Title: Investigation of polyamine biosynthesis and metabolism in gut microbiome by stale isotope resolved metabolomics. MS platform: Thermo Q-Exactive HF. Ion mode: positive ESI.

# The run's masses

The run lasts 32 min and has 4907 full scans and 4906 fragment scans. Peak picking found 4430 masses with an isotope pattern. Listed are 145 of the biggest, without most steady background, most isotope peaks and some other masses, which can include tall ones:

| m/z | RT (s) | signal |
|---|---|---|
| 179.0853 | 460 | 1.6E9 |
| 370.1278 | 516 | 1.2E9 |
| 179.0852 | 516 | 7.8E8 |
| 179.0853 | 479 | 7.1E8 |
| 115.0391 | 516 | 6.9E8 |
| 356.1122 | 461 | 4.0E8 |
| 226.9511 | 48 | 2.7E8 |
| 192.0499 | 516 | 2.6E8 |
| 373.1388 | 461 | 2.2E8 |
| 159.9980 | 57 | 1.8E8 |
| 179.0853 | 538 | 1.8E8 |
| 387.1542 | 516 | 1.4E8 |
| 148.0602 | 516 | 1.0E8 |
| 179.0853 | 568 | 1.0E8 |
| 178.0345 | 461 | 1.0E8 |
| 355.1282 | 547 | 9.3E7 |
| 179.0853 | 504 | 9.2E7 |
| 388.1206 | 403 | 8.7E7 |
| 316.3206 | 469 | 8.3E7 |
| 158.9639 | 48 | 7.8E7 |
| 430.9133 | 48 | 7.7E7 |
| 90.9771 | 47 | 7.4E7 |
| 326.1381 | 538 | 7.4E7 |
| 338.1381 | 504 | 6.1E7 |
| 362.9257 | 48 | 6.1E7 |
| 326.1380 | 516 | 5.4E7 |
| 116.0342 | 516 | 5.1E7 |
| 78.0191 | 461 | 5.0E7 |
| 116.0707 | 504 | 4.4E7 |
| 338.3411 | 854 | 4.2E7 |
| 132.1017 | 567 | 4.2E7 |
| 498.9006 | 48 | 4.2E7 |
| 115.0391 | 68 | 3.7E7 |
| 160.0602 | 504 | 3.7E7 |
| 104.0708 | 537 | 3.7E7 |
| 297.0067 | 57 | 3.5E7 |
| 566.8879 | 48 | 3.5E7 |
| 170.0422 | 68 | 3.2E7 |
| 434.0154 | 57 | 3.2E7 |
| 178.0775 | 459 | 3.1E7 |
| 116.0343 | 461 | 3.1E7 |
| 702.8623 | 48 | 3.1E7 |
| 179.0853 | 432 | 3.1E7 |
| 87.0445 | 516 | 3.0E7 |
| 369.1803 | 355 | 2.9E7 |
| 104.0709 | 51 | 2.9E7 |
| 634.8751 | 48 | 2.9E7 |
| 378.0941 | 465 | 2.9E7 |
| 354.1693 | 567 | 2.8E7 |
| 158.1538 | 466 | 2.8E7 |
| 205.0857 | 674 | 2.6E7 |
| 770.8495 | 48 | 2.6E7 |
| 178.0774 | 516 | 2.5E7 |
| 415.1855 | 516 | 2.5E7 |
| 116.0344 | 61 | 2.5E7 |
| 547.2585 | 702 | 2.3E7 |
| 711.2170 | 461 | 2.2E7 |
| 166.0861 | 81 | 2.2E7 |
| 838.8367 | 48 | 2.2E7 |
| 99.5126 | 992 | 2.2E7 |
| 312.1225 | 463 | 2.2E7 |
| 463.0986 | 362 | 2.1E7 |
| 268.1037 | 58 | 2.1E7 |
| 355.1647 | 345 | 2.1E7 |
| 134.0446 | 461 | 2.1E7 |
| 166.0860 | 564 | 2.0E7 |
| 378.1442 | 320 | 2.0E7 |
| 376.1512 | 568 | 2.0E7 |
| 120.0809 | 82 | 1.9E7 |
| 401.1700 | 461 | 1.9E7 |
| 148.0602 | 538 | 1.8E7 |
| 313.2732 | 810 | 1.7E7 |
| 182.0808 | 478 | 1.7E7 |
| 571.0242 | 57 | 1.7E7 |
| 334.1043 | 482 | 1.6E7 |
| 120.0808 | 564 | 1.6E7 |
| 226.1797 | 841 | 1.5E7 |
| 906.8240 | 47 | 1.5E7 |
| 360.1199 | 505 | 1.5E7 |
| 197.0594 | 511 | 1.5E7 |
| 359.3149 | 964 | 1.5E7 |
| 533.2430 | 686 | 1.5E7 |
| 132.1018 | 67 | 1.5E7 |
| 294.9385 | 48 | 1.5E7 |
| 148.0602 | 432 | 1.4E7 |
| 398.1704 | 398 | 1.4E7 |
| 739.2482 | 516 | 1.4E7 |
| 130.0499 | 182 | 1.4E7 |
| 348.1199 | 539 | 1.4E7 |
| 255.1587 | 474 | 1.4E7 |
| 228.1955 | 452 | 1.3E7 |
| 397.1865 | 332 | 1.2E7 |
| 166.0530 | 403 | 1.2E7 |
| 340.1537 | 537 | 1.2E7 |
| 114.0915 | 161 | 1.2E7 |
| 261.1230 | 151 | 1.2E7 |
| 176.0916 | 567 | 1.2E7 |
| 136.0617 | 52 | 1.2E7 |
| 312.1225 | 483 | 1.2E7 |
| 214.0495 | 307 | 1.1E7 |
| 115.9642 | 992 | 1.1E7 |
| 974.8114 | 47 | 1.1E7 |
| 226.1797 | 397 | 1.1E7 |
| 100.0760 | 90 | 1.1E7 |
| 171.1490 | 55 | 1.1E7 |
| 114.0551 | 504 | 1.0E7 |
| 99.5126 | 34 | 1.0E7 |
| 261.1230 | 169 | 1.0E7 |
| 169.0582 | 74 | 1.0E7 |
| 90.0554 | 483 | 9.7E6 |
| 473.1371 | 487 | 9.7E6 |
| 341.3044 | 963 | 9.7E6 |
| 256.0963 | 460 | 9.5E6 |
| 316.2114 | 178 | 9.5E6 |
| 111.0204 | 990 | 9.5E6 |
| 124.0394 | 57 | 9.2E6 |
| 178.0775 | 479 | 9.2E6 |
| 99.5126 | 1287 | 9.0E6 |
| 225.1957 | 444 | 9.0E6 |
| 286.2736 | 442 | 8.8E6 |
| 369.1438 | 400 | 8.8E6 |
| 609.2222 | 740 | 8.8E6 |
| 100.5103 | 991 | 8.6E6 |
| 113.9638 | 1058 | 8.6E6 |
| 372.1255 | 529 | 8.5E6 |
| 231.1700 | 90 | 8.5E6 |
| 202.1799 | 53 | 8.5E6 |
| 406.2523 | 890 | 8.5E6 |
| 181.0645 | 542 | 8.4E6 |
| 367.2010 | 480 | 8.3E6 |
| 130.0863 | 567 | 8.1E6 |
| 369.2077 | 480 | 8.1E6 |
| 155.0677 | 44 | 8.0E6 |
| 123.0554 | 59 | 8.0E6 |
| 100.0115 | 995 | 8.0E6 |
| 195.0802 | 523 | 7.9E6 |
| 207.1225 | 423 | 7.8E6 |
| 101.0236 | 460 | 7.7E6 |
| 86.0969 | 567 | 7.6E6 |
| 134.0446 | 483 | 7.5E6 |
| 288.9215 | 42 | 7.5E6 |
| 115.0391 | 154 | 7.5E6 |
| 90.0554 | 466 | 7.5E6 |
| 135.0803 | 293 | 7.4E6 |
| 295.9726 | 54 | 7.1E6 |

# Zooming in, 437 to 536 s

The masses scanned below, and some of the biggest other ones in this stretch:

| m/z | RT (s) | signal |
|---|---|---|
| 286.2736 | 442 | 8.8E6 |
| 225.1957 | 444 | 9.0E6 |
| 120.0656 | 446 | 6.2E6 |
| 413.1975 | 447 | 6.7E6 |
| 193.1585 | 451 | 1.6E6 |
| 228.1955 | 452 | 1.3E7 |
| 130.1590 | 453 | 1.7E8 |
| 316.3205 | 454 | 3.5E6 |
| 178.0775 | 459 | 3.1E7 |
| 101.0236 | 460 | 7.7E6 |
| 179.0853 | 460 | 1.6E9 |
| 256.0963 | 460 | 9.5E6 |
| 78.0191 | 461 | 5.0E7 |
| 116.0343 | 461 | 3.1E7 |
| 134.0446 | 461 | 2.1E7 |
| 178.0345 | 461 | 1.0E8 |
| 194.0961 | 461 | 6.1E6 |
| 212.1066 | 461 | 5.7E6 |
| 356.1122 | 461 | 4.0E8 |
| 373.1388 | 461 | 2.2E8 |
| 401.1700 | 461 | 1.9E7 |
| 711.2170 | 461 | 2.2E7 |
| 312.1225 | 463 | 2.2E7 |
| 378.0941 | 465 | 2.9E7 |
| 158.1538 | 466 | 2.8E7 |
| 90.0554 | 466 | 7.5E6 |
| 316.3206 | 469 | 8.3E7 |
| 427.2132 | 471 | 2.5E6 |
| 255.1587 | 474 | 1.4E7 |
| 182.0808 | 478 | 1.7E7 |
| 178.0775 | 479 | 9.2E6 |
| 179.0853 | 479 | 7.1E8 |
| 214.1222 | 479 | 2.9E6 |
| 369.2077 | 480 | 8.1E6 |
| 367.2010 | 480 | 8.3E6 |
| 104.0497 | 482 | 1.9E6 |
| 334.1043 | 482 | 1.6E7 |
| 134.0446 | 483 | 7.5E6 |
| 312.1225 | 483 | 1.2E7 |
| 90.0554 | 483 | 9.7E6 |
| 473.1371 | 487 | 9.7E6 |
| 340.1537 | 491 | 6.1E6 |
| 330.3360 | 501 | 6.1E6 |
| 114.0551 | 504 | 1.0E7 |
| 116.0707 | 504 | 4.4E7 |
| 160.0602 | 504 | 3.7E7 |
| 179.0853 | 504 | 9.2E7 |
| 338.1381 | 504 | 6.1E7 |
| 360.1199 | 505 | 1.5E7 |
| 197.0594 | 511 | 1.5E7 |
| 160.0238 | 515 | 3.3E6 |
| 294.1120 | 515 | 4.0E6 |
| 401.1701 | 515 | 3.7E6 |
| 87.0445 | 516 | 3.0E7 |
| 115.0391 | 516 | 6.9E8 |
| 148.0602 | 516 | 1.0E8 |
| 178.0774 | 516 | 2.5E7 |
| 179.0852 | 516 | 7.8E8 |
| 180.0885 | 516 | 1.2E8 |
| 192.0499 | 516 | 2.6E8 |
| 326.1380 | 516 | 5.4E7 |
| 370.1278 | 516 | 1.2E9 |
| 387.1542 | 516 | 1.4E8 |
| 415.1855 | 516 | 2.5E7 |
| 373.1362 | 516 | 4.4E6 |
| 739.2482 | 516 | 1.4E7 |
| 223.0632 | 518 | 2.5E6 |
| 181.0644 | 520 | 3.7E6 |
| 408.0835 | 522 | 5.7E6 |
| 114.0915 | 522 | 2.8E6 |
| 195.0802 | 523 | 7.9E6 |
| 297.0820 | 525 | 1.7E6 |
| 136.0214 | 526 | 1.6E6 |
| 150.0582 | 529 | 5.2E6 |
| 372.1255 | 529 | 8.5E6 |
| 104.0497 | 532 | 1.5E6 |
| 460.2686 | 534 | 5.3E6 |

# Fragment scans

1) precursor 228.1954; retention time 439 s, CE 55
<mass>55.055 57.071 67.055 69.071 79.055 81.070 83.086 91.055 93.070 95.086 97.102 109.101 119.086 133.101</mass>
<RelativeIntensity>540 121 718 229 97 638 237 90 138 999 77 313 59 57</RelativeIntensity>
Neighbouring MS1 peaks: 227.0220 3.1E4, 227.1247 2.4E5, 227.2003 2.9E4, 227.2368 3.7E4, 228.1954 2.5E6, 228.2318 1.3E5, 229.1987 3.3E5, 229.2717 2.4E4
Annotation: Ion formula C13H26NO2+; adduct and structure open.
Peak assignments:
- m/z 55.055 C4H7+
- m/z 57.071 C4H9+
- m/z 67.055 C5H7+
- m/z 69.071 C5H9+
- m/z 79.055 C6H7+
- m/z 81.070 C6H9+
- m/z 83.086 C6H11+
- m/z 91.055 C7H7+
- m/z 93.070 C7H9+
- m/z 95.086 C7H11+
- m/z 97.102 C7H13+
- m/z 109.101 C8H13+
- m/z 119.086 C9H11+
- m/z 133.101 C10H13+

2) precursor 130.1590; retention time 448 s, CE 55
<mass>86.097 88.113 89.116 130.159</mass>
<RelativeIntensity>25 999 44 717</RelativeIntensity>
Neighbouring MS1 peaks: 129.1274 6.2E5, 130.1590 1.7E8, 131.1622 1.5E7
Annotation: Ion formula C8H20N+; adduct and structure open. Class: Organonitrogen compounds.
Peak assignments:
- m/z 88.113 C5H14N+ (loss of C3H6)
- m/z 130.159 C8H20N+ precursor

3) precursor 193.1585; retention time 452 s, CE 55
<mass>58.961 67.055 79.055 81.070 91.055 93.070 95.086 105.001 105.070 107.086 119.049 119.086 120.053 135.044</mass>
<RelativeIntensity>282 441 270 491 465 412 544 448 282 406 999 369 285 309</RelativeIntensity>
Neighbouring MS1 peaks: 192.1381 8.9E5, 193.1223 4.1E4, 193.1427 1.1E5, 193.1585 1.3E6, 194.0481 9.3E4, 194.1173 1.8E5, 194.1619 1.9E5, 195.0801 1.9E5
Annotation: Ion formula C13H21O+; adduct and structure open.
Peak assignments:
- m/z 67.055 C5H7+
- m/z 79.055 C6H7+
- m/z 81.070 C6H9+
- m/z 91.055 C7H7+
- m/z 93.070 C7H9+
- m/z 95.086 C7H11+ (loss of C6H10O)
- m/z 105.070 C8H9+ (loss of C5H12O)
- m/z 107.086 C8H11+ (loss of C5H10O)
- m/z 119.086 C9H11+ (loss of C4H10O)

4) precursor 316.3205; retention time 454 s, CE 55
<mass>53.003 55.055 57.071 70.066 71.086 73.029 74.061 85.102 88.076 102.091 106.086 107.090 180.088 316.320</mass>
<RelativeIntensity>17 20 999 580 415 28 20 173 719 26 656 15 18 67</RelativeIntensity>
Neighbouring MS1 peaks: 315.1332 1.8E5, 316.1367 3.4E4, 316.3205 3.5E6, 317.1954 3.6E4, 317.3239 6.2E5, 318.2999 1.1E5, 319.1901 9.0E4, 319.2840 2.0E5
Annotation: Ion formula C19H42NO2+; adduct and structure open.
Peak assignments:
- m/z 57.071 C4H9+
- m/z 71.086 C5H11+
- m/z 85.102 C6H13+
- m/z 316.320 C19H42NO2+ precursor

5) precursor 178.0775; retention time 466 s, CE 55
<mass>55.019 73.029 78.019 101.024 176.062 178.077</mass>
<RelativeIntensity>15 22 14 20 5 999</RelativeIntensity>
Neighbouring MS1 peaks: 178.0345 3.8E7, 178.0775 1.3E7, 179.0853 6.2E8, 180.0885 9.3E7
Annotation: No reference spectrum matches. No formula scored well. The spectrum may be mixed.

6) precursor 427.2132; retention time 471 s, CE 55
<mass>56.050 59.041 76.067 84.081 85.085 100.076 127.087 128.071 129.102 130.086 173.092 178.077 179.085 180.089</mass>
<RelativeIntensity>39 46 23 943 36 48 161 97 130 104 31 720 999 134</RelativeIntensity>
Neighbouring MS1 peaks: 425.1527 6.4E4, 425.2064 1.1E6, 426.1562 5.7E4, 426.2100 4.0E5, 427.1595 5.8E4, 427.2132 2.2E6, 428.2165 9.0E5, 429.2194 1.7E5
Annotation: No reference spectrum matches. No formula scored well. Low-mass fragments fit 130.086 C6H12NO2+, 129.102 C6H13N2O+, 128.071 C6H10NO2+, 127.087 C6H11N2O+, 84.081 C5H10N+.

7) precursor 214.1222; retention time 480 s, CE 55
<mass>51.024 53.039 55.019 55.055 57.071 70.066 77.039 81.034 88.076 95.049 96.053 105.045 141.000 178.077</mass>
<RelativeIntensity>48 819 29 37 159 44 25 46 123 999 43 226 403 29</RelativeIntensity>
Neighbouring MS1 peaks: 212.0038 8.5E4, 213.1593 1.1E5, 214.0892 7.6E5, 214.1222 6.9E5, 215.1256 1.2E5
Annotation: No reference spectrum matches. No formula scored well. Low-mass fragments fit 95.049 C6H7O+, 88.076 C4H10NO+. The spectrum may be mixed.

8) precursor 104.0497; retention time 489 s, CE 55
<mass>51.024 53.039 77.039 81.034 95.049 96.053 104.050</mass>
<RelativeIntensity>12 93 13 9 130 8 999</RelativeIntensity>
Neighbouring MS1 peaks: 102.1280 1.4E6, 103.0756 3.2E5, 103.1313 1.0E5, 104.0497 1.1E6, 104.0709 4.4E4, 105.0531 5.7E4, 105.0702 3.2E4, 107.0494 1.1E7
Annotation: Ion formula C7H6N+; adduct and structure open.

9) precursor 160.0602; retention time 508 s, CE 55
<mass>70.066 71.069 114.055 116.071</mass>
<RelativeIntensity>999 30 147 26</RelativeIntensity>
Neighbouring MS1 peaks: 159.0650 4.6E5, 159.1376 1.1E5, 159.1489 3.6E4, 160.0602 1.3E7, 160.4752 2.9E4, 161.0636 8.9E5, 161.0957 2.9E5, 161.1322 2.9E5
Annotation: Tentatively pyrrolidine-1,2-dicarboxylic acid, O=C(O)C1CCCN1C(=O)O (C6H9NO4, [M+H]+). Class: Carboxylic acids and derivatives.
Structure candidates for C6H9NO4 [M+H]+, most likely first:
- pyrrolidine-1,2-dicarboxylic acid, O=C(O)C1CCCN1C(=O)O, p=0.56
- O=COC(=O)OC1CCCN1 (in silico), p=0.03
- other, p=0.41
Peak assignments:
- m/z 70.066 C4H8N+ (loss of C2H2O4)
- m/z 114.055 C5H8NO2+ (loss of CH2O2)

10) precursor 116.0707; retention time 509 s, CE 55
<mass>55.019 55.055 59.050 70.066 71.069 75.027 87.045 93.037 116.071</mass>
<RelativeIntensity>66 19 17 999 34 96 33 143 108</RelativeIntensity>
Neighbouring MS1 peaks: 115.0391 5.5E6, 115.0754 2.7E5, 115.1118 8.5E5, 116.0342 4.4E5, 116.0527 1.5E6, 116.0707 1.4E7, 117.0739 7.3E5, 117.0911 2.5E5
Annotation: Tentatively Proline, O=C(O)C1CCCN1 (C5H9NO2, [M+H]+).
Structure candidates for C5H9NO2 [M+H]+, most likely first:
- Proline, O=C(O)C1CCCN1, p=0.69
- other, p=0.31
Peak assignments:
- m/z 55.019 C3H3O+ (loss of C2H7NO)
- m/z 70.066 C4H8N+ (loss of CH2O2)
- m/z 116.071 C5H10NO2+ precursor

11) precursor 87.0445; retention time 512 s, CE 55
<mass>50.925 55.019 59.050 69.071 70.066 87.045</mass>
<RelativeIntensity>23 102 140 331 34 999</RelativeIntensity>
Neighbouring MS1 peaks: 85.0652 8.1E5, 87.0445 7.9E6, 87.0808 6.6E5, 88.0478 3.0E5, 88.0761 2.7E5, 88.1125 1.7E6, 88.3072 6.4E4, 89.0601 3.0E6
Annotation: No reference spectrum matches. No formula scored well. Precursor loses CO to 59.050, CH4O to 55.019.

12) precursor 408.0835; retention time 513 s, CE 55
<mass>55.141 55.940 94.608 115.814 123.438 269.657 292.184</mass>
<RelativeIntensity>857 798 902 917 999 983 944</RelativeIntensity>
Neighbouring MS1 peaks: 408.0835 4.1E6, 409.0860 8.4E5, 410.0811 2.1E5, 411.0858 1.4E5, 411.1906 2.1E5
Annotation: Ion formula probably C20H19KNO6+. This ion alone may not settle the call. Much of the strong signal is not assigned to this ion.

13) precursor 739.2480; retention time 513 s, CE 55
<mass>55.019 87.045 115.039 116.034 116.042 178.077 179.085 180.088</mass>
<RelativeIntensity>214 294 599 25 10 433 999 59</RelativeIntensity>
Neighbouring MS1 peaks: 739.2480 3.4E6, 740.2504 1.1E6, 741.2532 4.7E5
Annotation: Ion formula probably C40H39N2O12+.
Structure candidates for C20H19NO6 [2M+H]+, most likely first:
- COC(=O)CCC(=O)ONC(=O)OCC1c2ccccc2-c2ccccc21 (in silico), p=0.19
- other, p=0.81
Peak assignments:
- m/z 55.019 C3H3O+
- m/z 87.045 C4H7O2+
- m/z 115.039 C5H7O3+
- m/z 178.077 C14H10+•
- m/z 179.085 C14H11+

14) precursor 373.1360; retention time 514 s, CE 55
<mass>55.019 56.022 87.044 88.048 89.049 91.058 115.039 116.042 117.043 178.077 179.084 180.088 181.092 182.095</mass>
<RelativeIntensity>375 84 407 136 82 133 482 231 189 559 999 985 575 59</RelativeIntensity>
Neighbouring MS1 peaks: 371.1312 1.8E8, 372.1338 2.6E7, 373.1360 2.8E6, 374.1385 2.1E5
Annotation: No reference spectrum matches. No formula scored well. Low-mass fragments fit 115.039 C5H7O3+, 87.044 C4H7O2+.

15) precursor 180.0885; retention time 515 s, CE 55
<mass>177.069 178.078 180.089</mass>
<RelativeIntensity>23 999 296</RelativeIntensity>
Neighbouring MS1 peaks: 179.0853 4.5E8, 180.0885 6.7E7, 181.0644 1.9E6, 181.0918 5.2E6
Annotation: Ion formula C14H11+; adduct and structure open. What was isolated is the M+1 isotope of that ion.

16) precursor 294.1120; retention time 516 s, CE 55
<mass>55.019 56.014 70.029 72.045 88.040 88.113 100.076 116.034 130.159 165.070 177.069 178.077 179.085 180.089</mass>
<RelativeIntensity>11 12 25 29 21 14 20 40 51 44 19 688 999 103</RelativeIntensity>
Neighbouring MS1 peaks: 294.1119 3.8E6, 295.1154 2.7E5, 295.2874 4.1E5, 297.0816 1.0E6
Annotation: Ion formula probably C18H16NO3+.
Peak assignments:
- m/z 116.034 C4H6NO3+
- m/z 165.070 C13H9+
- m/z 178.077 C14H10+•
- m/z 179.085 C14H11+

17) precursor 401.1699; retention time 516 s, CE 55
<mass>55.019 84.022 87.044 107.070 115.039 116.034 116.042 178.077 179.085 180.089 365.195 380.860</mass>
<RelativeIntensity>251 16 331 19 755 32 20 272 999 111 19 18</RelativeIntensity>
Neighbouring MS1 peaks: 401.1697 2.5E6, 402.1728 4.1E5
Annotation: Ion formula probably C21H25N2O6+.
Peak assignments:
- m/z 55.019 C3H3O+
- m/z 87.044 C4H7O2+
- m/z 115.039 C5H7O3+
- m/z 178.077 C14H10+•
- m/z 179.085 C14H11+

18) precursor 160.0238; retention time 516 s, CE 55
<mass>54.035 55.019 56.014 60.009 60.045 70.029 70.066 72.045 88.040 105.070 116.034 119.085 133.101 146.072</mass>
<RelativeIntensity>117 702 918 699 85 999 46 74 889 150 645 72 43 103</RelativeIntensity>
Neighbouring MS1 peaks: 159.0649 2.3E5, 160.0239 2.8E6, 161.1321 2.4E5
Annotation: Likely formula C5H5NO5 ([M+H]+, ion C5H6NO5+).
Structure candidates for C5H5NO5 [M+H]+, most likely first:
- (2,5-dioxopyrrolidin-1-yl) hydrogen carbonate, O=C(O)ON1C(=O)CCC1=O, p=0.49
- 7-hydroxy-1,3-dioxa-7-azaspiro[3.4]octane-2,8-dione, O=C1OC2(CCN(O)C2=O)O1, p=0.03
- other, p=0.48
Peak assignments:
- m/z 54.035 C3H4N+
- m/z 55.019 C3H3O+
- m/z 56.014 C2H2NO+
- m/z 60.009 CH2NO2+
- m/z 60.045 C2H6NO+ (loss of C3O4)
- m/z 70.029 C3H4NO+ (loss of C2H2O4)
- m/z 72.045 C3H6NO+ (loss of C2O4)
- m/z 88.040 C3H6NO2+ (loss of C2O3)
- m/z 116.034 C4H6NO3+ (loss of CO2)

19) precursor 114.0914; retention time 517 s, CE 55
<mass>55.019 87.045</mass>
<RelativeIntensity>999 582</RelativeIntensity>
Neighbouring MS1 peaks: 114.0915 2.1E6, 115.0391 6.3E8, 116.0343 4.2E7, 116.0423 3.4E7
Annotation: Ion formula C6H12NO+; adduct and structure open. This scan alone may not settle the call.
Peak assignments:
- m/z 55.019 C3H3O+ (loss of C3H9N)

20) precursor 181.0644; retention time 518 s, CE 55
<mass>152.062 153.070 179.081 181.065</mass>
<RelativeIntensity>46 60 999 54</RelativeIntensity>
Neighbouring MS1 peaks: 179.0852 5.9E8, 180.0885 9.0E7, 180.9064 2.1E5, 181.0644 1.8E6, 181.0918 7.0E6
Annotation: Likely formula C13H8O ([M+H]+, ion C13H9O+). Much of the strong signal is not assigned to this ion. The spectrum may be mixed.

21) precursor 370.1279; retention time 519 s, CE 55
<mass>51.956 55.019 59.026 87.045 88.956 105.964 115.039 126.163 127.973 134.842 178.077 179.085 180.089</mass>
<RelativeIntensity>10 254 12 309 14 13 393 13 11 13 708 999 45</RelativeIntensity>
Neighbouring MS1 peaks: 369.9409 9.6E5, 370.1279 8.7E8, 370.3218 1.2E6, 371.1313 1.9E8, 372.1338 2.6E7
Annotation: Ion formula probably C20H20NO6+. Class: Fluorenes. This ion alone may not settle the call.
Peak assignments:
- m/z 55.019 C3H3O+
- m/z 87.045 C4H7O2+
- m/z 115.039 C5H7O3+
- m/z 178.077 C14H10+•
- m/z 179.085 C14H11+

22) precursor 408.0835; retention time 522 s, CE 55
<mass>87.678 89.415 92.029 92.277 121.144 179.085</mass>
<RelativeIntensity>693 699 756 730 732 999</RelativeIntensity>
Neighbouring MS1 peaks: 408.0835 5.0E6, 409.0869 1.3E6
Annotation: Ion formula probably C20H19KNO6+. This ion alone may not settle the call. Much of the strong signal is not assigned to this ion.

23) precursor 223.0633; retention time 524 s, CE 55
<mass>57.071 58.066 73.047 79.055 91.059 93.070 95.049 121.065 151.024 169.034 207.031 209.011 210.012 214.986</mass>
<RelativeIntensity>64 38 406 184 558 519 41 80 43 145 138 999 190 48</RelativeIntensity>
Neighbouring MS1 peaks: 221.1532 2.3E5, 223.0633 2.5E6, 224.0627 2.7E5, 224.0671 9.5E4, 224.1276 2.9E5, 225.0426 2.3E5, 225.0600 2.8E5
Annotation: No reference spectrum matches. No formula scored well. Low-mass fragments fit 121.065 C8H9O+, 93.070 C7H9+, 79.055 C6H7+.

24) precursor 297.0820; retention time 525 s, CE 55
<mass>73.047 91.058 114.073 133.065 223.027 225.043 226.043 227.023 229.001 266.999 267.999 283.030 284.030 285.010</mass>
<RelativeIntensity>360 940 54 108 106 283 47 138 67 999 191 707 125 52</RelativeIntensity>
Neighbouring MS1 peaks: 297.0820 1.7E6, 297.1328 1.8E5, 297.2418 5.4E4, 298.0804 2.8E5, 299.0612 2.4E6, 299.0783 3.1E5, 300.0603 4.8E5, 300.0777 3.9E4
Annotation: Likely siloxane background ion.

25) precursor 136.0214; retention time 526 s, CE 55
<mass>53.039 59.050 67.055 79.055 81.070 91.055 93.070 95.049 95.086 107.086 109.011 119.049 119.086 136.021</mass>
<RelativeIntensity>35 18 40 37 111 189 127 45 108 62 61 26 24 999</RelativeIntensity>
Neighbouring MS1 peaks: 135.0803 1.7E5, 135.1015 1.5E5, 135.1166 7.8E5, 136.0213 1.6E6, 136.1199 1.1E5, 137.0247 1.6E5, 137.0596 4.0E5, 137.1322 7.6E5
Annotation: Ion formula probably C7H6NS+.

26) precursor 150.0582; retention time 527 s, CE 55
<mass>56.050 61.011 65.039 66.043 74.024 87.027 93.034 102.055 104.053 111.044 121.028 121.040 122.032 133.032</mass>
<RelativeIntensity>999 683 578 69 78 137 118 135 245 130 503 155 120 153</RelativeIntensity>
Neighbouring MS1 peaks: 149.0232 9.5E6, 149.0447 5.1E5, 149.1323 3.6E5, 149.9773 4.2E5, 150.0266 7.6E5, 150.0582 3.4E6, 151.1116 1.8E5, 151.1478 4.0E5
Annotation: Tentatively Methionine, CSCCC(N)C(=O)O (C5H11NO2S, [M+H]+).
Structure candidates for C5H11NO2S [M+H]+, most likely first:
- Methionine, CSCCC(N)C(=O)O, p=0.54
- other, p=0.46
Peak assignments:
- m/z 56.050 C3H6N+ (loss of C2H6O2S)
- m/z 61.011 C2H5S+ (loss of C3H7NO2)
- m/z 65.039 C5H5+
- m/z 74.024 C2H4NO2+ (loss of C3H8S)
- m/z 87.027 C4H7S+ (loss of CH5NO2)
- m/z 102.055 C4H8NO2+ (loss of CH4S)
- m/z 104.053 C4H10NS+ (loss of CH2O2)
- m/z 133.032 C5H9O2S+ (loss of NH3)

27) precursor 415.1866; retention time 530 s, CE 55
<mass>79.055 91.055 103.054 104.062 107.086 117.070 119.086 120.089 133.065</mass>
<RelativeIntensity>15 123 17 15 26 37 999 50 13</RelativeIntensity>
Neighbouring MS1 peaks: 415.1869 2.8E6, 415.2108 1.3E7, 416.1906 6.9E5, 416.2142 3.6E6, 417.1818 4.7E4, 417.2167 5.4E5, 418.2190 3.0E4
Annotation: Ion formula probably C22H27N2O6+. This scan alone may not settle the call. The spectrum may be mixed.
Peak assignments:
- m/z 91.055 C7H7+
- m/z 119.086 C9H11+

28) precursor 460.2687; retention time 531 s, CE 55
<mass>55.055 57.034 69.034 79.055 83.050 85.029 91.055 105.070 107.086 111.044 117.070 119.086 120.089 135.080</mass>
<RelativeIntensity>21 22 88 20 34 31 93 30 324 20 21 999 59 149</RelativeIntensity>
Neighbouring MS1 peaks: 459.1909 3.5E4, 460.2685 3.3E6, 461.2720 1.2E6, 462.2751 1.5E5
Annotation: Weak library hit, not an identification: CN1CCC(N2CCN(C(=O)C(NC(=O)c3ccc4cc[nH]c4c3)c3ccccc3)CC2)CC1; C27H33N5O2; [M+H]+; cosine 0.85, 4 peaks. Candidate ion formulas, none certain: C26H38NO6+, score 0.83. Under C26H38NO6+: assigned product ions: 135.080 C9H11O+, 119.086 C9H11+, 107.086 C8H11+, 91.055 C7H7+, 69.034 C4H5O+.

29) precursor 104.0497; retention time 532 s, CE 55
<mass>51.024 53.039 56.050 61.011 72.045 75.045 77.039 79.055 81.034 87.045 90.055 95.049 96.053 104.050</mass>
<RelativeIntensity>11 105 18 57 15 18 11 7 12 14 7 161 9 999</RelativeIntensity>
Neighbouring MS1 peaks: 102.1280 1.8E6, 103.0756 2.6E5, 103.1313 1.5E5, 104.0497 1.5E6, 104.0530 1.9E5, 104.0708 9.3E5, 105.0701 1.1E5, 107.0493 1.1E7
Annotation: Ion formula C7H6N+; adduct and structure open.

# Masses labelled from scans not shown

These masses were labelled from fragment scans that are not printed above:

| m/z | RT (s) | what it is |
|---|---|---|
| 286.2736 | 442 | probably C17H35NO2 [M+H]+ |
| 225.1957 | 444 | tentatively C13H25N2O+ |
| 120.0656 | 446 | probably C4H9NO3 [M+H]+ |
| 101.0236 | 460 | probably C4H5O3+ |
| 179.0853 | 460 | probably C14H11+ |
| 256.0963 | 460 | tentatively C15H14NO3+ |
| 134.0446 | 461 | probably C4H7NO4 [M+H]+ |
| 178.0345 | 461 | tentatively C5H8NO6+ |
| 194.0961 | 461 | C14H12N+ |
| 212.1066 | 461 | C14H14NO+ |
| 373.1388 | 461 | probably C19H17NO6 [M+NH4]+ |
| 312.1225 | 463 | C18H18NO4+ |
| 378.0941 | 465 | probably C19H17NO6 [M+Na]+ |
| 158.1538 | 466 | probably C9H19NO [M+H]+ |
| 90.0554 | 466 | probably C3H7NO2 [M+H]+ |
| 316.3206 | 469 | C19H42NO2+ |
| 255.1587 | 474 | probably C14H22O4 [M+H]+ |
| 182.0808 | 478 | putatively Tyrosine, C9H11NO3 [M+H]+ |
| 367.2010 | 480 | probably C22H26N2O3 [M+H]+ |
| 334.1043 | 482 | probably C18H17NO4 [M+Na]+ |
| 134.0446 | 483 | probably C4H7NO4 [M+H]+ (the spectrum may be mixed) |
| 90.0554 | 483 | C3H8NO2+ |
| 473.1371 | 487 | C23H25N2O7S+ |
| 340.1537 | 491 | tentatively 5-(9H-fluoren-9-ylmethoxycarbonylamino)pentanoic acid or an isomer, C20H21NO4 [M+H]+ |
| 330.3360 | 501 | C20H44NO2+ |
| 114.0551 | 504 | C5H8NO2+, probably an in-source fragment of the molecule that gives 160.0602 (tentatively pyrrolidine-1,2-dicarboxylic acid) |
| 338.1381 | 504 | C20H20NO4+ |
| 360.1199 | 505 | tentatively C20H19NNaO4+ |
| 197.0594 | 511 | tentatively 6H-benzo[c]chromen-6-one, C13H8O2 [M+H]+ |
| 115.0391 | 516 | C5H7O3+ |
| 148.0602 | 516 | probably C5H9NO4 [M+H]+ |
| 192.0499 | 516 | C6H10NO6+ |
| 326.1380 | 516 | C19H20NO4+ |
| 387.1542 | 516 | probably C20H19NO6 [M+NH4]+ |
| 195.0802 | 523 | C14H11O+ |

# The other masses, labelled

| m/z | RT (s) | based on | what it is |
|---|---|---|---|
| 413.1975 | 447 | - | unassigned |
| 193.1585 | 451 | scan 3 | C13H21O+ |
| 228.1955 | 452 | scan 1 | C13H26NO2+ |
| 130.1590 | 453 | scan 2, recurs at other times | C8H20N+ (perhaps background, or a peak's tail) |
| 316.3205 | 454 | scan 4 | C19H42NO2+ |
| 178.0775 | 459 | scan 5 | unassigned |
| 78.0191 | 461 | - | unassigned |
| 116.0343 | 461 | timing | probably [M+H-H2O]+ of the molecule that gives 134.0446 (C4H7NO4) |
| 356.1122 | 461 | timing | probably [M+H]+ of the molecule that gives 373.1388 (C19H17NO6) |
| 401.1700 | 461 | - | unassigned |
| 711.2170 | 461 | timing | probably [2M+H]+ of the molecule that gives 373.1388 (C19H17NO6) |
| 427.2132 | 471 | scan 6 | unassigned |
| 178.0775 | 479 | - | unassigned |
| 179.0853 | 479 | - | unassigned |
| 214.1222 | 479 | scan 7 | unassigned |
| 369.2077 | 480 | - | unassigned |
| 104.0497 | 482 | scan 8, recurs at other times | probably C7H6N+ (perhaps background, or a peak's tail) |
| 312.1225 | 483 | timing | probably [M+H]+ of the molecule that gives 334.1043 (C18H17NO4) |
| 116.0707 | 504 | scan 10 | tentatively Proline, C5H9NO2 [M+H]+ |
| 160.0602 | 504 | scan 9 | tentatively pyrrolidine-1,2-dicarboxylic acid, C6H9NO4 [M+H]+ |
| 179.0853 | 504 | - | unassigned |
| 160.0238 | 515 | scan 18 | probably C5H5NO5 [M+H]+ |
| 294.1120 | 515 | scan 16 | tentatively C18H16NO3+ |
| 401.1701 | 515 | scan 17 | tentatively C21H25N2O6+ |
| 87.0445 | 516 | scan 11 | unassigned |
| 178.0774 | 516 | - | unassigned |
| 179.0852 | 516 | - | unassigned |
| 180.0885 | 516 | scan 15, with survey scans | probably an isotope peak of 179.0852 |
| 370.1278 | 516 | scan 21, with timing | probably [M+H]+ of the molecule that gives 387.1542 (C20H19NO6) |
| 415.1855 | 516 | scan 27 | tentatively C22H27N2O6+ (the spectrum may be mixed) |
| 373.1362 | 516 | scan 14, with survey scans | probably an isotope peak of 370.1278 |
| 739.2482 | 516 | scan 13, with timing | probably [2M+H]+ of the molecule that gives 387.1542 (C20H19NO6) |
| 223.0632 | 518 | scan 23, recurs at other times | unassigned (perhaps background, or a peak's tail) |
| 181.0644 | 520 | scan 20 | probably C13H8O [M+H]+ (the spectrum may be mixed) |
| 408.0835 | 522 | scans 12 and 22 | tentatively C20H19KNO6+ (the spectrum may be mixed) |
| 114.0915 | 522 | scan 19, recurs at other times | probably C6H12NO+ (perhaps background, or a peak's tail) |
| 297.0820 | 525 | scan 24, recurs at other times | probably a siloxane background ion (perhaps background, or a peak's tail) |
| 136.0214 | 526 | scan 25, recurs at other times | tentatively C7H6NS+ (perhaps background, or a peak's tail) |
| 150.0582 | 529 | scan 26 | tentatively Methionine, C5H11NO2S [M+H]+ |
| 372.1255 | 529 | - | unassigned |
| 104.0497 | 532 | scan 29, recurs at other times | probably C7H6N+ (perhaps background, or a peak's tail) |
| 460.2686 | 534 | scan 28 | unassigned |

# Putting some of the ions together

- At 461 s, 3 masses probably come from one molecule, C19H17NO6: 373.1388 [M+NH4]+, 356.1122 [M+H]+ and 711.2170 [2M+H]+.
- At 461 s, 2 masses probably come from one molecule, C4H7NO4: 134.0446 [M+H]+ and 116.0343 [M+H-H2O]+.
- At 482 s, 2 masses probably come from one molecule, C18H17NO4: 334.1043 [M+Na]+ and 312.1225 [M+H]+.
- At 504 s, 2 masses probably come from one molecule, tentatively pyrrolidine-1,2-dicarboxylic acid (C6H9NO4): 160.0602 [M+H]+ and 114.0551 fragment.
- At 516 s, 3 masses probably come from one molecule, C20H19NO6: 387.1542 [M+NH4]+, 370.1278 [M+H]+ and 739.2482 [2M+H]+.